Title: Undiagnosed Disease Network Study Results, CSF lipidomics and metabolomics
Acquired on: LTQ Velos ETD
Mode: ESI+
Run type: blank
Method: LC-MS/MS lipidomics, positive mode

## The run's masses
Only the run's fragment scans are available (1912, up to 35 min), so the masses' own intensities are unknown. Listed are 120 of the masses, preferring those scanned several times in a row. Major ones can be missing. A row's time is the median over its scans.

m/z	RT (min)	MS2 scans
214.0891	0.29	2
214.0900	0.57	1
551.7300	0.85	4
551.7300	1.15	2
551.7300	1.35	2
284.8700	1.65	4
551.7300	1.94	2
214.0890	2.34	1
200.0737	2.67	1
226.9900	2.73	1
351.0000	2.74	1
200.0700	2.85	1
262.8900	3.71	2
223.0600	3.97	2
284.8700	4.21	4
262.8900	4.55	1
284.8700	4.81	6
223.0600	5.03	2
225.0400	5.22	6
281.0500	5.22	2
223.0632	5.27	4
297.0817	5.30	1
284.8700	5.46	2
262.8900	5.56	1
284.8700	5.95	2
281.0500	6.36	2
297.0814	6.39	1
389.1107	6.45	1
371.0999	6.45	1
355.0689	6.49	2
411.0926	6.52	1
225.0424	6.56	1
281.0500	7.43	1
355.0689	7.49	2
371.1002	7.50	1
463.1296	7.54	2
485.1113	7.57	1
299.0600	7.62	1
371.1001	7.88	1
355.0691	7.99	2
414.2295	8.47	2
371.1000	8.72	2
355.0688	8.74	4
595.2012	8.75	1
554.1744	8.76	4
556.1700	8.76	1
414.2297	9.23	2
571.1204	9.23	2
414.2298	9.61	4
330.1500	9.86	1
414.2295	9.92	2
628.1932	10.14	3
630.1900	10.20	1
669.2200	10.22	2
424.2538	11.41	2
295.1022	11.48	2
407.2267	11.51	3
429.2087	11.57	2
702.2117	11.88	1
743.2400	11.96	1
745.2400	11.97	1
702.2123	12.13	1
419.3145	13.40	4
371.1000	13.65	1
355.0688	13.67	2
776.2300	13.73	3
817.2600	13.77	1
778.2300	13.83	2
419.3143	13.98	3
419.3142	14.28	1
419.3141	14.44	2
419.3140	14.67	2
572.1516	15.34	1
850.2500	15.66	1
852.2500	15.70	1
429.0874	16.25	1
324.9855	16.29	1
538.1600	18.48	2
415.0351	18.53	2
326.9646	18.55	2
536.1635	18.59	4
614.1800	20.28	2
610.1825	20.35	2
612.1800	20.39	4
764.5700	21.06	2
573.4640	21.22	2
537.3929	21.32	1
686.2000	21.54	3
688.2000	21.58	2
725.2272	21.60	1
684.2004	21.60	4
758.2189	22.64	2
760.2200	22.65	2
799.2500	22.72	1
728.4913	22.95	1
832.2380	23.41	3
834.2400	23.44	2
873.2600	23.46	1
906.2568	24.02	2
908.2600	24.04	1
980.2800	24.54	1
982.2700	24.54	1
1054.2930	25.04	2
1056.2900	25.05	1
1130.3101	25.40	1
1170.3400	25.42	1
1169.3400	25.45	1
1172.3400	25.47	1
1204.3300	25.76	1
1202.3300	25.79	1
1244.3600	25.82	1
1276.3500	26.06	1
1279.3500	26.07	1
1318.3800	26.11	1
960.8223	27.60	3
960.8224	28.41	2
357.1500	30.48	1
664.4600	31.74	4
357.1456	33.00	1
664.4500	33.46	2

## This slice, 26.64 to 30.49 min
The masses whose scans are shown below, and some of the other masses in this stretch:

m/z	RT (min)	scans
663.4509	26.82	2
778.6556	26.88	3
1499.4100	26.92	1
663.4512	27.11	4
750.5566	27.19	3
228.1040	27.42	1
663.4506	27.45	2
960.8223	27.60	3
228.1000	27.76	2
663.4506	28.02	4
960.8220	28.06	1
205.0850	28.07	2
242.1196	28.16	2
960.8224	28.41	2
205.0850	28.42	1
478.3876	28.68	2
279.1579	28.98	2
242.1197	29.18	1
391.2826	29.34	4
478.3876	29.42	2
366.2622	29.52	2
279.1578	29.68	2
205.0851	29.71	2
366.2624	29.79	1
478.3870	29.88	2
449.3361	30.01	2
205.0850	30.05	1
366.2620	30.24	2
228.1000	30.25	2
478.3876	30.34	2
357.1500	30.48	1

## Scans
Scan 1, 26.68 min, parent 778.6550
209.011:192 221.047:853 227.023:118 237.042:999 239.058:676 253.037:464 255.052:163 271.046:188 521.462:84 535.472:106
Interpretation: Best ion formula, uncertain: C47H88NO7+. A better scan would help confirm this.

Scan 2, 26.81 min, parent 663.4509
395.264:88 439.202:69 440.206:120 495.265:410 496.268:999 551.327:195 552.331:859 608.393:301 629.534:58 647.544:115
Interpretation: [M+H]+ of C42H63O4P, probably Tris(2,4-di-tert-butylphenyl)phosphate, CC(C)(C)c1ccc(OP(=O)(Oc2ccc(C(C)(C)C)cc2C(C)(C)C)Oc2ccc(C(C)(C)C)cc2C(C)(C)C)c(C(C)(C)C)c1. Some main peaks are unassigned, so the spectrum may be mixed.

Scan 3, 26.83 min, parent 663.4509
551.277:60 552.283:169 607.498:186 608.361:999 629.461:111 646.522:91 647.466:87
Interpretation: Composition C42H64O4P+; not identified further. A better scan would help confirm this. Some main peaks are unassigned, so the spectrum may be mixed.

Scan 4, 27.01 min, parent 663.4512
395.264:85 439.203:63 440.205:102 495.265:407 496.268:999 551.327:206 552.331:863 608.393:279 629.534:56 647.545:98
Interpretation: [M+H]+ of C42H63O4P, probably Tris(2,4-di-tert-butylphenyl)phosphate, CC(C)(C)c1ccc(OP(=O)(Oc2ccc(C(C)(C)C)cc2C(C)(C)C)Oc2ccc(C(C)(C)C)cc2C(C)(C)C)c(C(C)(C)C)c1.

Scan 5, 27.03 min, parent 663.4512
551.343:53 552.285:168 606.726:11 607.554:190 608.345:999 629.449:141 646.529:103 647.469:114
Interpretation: Composition C42H64O4P+; not identified further. A better scan would help confirm this. Some main peaks are unassigned, so the spectrum may be mixed.

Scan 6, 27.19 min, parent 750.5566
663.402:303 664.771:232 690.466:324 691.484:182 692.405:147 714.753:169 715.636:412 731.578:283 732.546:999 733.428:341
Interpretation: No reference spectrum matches. No confident formula. Mass differences fit H2O to 732.546, C3H9N to 691.484.

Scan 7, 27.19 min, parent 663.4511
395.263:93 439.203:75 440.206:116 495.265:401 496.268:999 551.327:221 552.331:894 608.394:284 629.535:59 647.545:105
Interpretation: [M+H]+ of C42H63O4P, probably Tris(2,4-di-tert-butylphenyl)phosphate, CC(C)(C)c1ccc(OP(=O)(Oc2ccc(C(C)(C)C)cc2C(C)(C)C)Oc2ccc(C(C)(C)C)cc2C(C)(C)C)c(C(C)(C)C)c1.

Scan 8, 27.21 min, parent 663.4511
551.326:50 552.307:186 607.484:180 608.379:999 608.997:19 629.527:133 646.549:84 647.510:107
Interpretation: Composition C42H64O4P+; not identified further. A better scan would help confirm this. Some main peaks are unassigned, so the spectrum may be mixed.

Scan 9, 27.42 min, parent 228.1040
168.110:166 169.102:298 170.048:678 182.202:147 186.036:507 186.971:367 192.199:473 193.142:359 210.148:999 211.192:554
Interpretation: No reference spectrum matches. No confident formula. By mass alone: 169.102 C13H13+.

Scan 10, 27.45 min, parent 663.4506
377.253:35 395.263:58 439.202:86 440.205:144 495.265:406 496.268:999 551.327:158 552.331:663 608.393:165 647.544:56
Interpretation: [M+H]+ of C42H63O4P, probably Tris(2,4-di-tert-butylphenyl)phosphate, CC(C)(C)c1ccc(OP(=O)(Oc2ccc(C(C)(C)C)cc2C(C)(C)C)Oc2ccc(C(C)(C)C)cc2C(C)(C)C)c(C(C)(C)C)c1.

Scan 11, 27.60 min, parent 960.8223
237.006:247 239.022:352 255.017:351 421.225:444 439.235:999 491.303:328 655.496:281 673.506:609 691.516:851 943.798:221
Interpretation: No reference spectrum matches. No confident formula. Mass differences fit NH3 to 943.798.

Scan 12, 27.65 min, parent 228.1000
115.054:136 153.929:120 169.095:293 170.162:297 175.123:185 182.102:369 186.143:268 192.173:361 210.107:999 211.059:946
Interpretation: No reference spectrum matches. No confident formula. By mass alone: 115.054 C9H7+.

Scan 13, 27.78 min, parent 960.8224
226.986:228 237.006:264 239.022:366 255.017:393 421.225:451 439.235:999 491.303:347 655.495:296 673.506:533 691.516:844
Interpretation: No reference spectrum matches. No confident formula.

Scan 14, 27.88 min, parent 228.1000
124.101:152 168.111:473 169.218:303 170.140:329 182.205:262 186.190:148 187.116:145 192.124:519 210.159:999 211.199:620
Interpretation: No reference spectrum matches. No confident formula. Mass differences fit HCl to 192.124.

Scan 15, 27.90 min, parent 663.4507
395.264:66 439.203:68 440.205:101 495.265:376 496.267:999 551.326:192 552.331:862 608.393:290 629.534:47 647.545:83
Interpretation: [M+H]+ of C42H63O4P, probably Tris(2,4-di-tert-butylphenyl)phosphate, CC(C)(C)c1ccc(OP(=O)(Oc2ccc(C(C)(C)C)cc2C(C)(C)C)Oc2ccc(C(C)(C)C)cc2C(C)(C)C)c(C(C)(C)C)c1. Some main peaks are unassigned, so the spectrum may be mixed.

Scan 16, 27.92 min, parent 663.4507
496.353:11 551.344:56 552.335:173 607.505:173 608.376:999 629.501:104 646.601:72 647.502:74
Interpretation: Composition C42H64O4P+; not identified further. A better scan would help confirm this. Some main peaks are unassigned, so the spectrum may be mixed.

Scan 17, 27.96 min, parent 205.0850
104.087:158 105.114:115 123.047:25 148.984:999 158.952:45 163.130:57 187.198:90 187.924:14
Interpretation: Composition C12H13O3+; not identified further. A better scan would help confirm this. Some main peaks are unassigned, so the spectrum may be mixed.

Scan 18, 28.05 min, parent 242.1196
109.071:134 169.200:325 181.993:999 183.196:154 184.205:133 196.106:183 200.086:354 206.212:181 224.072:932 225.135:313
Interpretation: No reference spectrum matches. No confident formula.

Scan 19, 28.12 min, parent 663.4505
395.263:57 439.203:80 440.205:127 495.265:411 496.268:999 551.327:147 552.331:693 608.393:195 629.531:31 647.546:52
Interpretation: [M+H]+ of C42H63O4P, probably Tris(2,4-di-tert-butylphenyl)phosphate, CC(C)(C)c1ccc(OP(=O)(Oc2ccc(C(C)(C)C)cc2C(C)(C)C)Oc2ccc(C(C)(C)C)cc2C(C)(C)C)c(C(C)(C)C)c1. Some main peaks are unassigned, so the spectrum may be mixed.

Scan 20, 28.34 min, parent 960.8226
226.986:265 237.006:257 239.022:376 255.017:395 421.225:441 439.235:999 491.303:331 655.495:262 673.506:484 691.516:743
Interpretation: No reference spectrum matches. No confident formula.

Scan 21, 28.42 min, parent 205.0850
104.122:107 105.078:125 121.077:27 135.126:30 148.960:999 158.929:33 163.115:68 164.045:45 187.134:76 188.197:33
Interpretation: Best ion formula, uncertain: C12H13O3+. A better scan would help confirm this. Some main peaks are unassigned, so the spectrum may be mixed.

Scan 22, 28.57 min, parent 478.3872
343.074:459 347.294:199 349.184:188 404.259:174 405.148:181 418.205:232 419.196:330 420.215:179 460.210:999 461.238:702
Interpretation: Best ion formula, uncertain: C29H52NO4+. A better scan would help confirm this. Some main peaks are unassigned, so the spectrum may be mixed.

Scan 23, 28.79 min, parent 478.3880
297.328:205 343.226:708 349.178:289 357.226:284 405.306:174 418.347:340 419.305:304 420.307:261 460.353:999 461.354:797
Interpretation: Best ion formula, uncertain: C29H52NO4+. A better scan would help confirm this. Some main peaks are unassigned, so the spectrum may be mixed.

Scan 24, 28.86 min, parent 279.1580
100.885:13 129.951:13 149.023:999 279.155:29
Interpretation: Likely formula C16H22O4 ([M+H]+, ion C16H23O4+). (p = 0.83). Likely class: Benzene and substituted derivatives.
Peaks:
  m/z 149.023 C8H5O3+

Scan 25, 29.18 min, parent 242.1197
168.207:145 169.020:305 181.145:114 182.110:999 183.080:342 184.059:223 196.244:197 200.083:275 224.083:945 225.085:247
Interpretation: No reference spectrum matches. Tentative formulas, best first: C15H16NO2+, score 0.41.

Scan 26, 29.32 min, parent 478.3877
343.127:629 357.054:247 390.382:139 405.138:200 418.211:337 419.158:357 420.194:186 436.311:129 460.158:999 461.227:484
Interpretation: Best ion formula, uncertain: C29H52NO4+. A better scan would help confirm this. Some main peaks are unassigned, so the spectrum may be mixed.

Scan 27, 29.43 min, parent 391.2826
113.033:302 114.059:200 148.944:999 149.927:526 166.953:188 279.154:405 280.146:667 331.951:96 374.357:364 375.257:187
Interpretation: Best ion formula, uncertain: C24H39O4+. A better scan would help confirm this. Some main peaks are unassigned, so the spectrum may be mixed.

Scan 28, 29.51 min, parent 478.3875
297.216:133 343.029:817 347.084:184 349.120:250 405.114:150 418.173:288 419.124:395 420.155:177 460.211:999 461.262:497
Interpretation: Best ion formula, uncertain: C29H52NO4+. A better scan would help confirm this. Some main peaks are unassigned, so the spectrum may be mixed.

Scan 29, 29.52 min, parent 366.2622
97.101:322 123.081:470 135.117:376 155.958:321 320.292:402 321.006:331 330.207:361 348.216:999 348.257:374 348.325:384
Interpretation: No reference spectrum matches. No confident formula. By mass alone: 135.117 C10H15+, 97.101 C7H13+.

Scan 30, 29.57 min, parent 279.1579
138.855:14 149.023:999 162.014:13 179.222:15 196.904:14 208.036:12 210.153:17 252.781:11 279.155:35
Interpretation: Likely formula C16H22O4 ([M+H]+, ion C16H23O4+). (p = 0.74). Likely class: Benzene and substituted derivatives.
Peaks:
  m/z 149.023 C8H5O3+
Chance of each structure for C16H22O4 [M+H]+:
  0.21 Diisobutyl phthalate, CC(C)COC(=O)c1ccccc1C(=O)OCC(C)C
  0.05 Dibutyl phthalate, CCCCOC(=O)c1ccccc1C(=O)OCCCC
  0.04 Octyl hydrogen phthalate, CCCCCCCCOC(=O)c1ccccc1C(=O)O
  0.70 something else

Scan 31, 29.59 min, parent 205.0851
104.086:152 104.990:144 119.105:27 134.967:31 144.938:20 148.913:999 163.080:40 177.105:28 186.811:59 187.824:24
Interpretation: Best ion formula, uncertain: C12H13O3+. A better scan would help confirm this. Some main peaks are unassigned, so the spectrum may be mixed.

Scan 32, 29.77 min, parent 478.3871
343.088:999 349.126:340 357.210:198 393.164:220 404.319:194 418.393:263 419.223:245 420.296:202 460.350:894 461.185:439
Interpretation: Best ion formula, uncertain: C29H52NO4+. A better scan would help confirm this. Some main peaks are unassigned, so the spectrum may be mixed.

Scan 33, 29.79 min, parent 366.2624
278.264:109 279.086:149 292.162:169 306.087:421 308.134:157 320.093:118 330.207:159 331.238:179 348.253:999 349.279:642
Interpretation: Best ion formula, uncertain: C21H36NO4+. A better scan would help confirm this. Some main peaks are unassigned, so the spectrum may be mixed.

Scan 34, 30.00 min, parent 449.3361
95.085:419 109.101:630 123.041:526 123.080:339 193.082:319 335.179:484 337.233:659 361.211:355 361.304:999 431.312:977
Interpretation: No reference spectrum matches. No confident formula. By mass alone: 95.085 C7H11+.

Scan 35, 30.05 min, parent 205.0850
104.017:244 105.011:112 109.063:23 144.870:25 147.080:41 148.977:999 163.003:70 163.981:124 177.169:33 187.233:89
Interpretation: Best ion formula, uncertain: C12H13O3+. A better scan would help confirm this. Some main peaks are unassigned, so the spectrum may be mixed.

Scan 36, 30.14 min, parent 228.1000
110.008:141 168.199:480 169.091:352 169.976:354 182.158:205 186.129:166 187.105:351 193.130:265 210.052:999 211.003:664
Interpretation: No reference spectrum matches. No confident formula.

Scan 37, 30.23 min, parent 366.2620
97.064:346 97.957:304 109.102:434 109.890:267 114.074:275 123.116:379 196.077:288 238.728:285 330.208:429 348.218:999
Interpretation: Best ion formula, uncertain: C21H36NO4+. A better scan would help confirm this.

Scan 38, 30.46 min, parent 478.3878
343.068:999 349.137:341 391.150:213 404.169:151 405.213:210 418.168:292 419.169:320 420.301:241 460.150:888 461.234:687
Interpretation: Best ion formula, uncertain: C29H52NO4+. A better scan would help confirm this. Some main peaks are unassigned, so the spectrum may be mixed.

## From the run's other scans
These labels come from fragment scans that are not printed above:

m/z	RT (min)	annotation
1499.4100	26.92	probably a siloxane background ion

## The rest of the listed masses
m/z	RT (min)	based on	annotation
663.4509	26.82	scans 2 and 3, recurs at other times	likely Tris(2,4-di-tert-butylphenyl)phosphate, C42H63O4P [M+H]+ (the spectrum may be mixed), usually a lab contaminant (perhaps background, or a peak's tail)
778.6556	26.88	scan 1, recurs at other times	tentatively C47H88NO7+ (perhaps background, or a peak's tail)
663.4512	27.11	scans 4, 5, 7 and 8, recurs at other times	likely Tris(2,4-di-tert-butylphenyl)phosphate, C42H63O4P [M+H]+, usually a lab contaminant (perhaps background, or a peak's tail)
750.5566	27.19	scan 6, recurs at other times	no label (perhaps background, or a peak's tail)
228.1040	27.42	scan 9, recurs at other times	no label (perhaps background, or a peak's tail)
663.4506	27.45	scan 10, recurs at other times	likely Tris(2,4-di-tert-butylphenyl)phosphate, C42H63O4P [M+H]+, usually a lab contaminant (perhaps background, or a peak's tail)
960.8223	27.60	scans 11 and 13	no label
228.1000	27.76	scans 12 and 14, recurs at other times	no label (perhaps background, or a peak's tail)
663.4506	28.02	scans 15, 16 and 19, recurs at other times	likely Tris(2,4-di-tert-butylphenyl)phosphate, C42H63O4P [M+H]+ (the spectrum may be mixed), usually a lab contaminant (perhaps background, or a peak's tail)
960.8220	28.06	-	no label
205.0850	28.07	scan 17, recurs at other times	probably C12H13O3+ (the spectrum may be mixed) (perhaps background, or a peak's tail)
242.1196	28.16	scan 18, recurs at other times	no label (perhaps background, or a peak's tail)
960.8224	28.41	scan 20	no label
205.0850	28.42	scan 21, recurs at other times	tentatively C12H13O3+ (the spectrum may be mixed) (perhaps background, or a peak's tail)
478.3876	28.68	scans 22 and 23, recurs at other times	tentatively C29H52NO4+ (the spectrum may be mixed) (perhaps background, or a peak's tail)
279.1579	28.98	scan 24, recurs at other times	probably C16H22O4 [M+H]+ (perhaps background, or a peak's tail)
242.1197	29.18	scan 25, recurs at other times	no label (perhaps background, or a peak's tail)
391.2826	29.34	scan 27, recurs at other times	tentatively C24H39O4+ (the spectrum may be mixed) (perhaps background, or a peak's tail)
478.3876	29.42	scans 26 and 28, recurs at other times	tentatively C29H52NO4+ (the spectrum may be mixed) (perhaps background, or a peak's tail)
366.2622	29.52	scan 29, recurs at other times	no label (perhaps background, or a peak's tail)
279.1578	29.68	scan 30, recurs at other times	probably C16H22O4 [M+H]+ (perhaps background, or a peak's tail)
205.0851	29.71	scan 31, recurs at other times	tentatively C12H13O3+ (the spectrum may be mixed) (perhaps background, or a peak's tail)
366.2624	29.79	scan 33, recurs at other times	tentatively C21H36NO4+ (the spectrum may be mixed) (perhaps background, or a peak's tail)
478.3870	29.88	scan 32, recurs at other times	tentatively C29H52NO4+ (the spectrum may be mixed) (perhaps background, or a peak's tail)
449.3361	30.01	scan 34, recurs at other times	no label (perhaps background, or a peak's tail)
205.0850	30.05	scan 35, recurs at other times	tentatively C12H13O3+ (the spectrum may be mixed) (perhaps background, or a peak's tail)
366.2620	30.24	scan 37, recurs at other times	tentatively C21H36NO4+ (perhaps background, or a peak's tail)
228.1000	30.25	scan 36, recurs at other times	no label (perhaps background, or a peak's tail)
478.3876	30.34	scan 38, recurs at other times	tentatively C29H52NO4+ (the spectrum may be mixed) (perhaps background, or a peak's tail)
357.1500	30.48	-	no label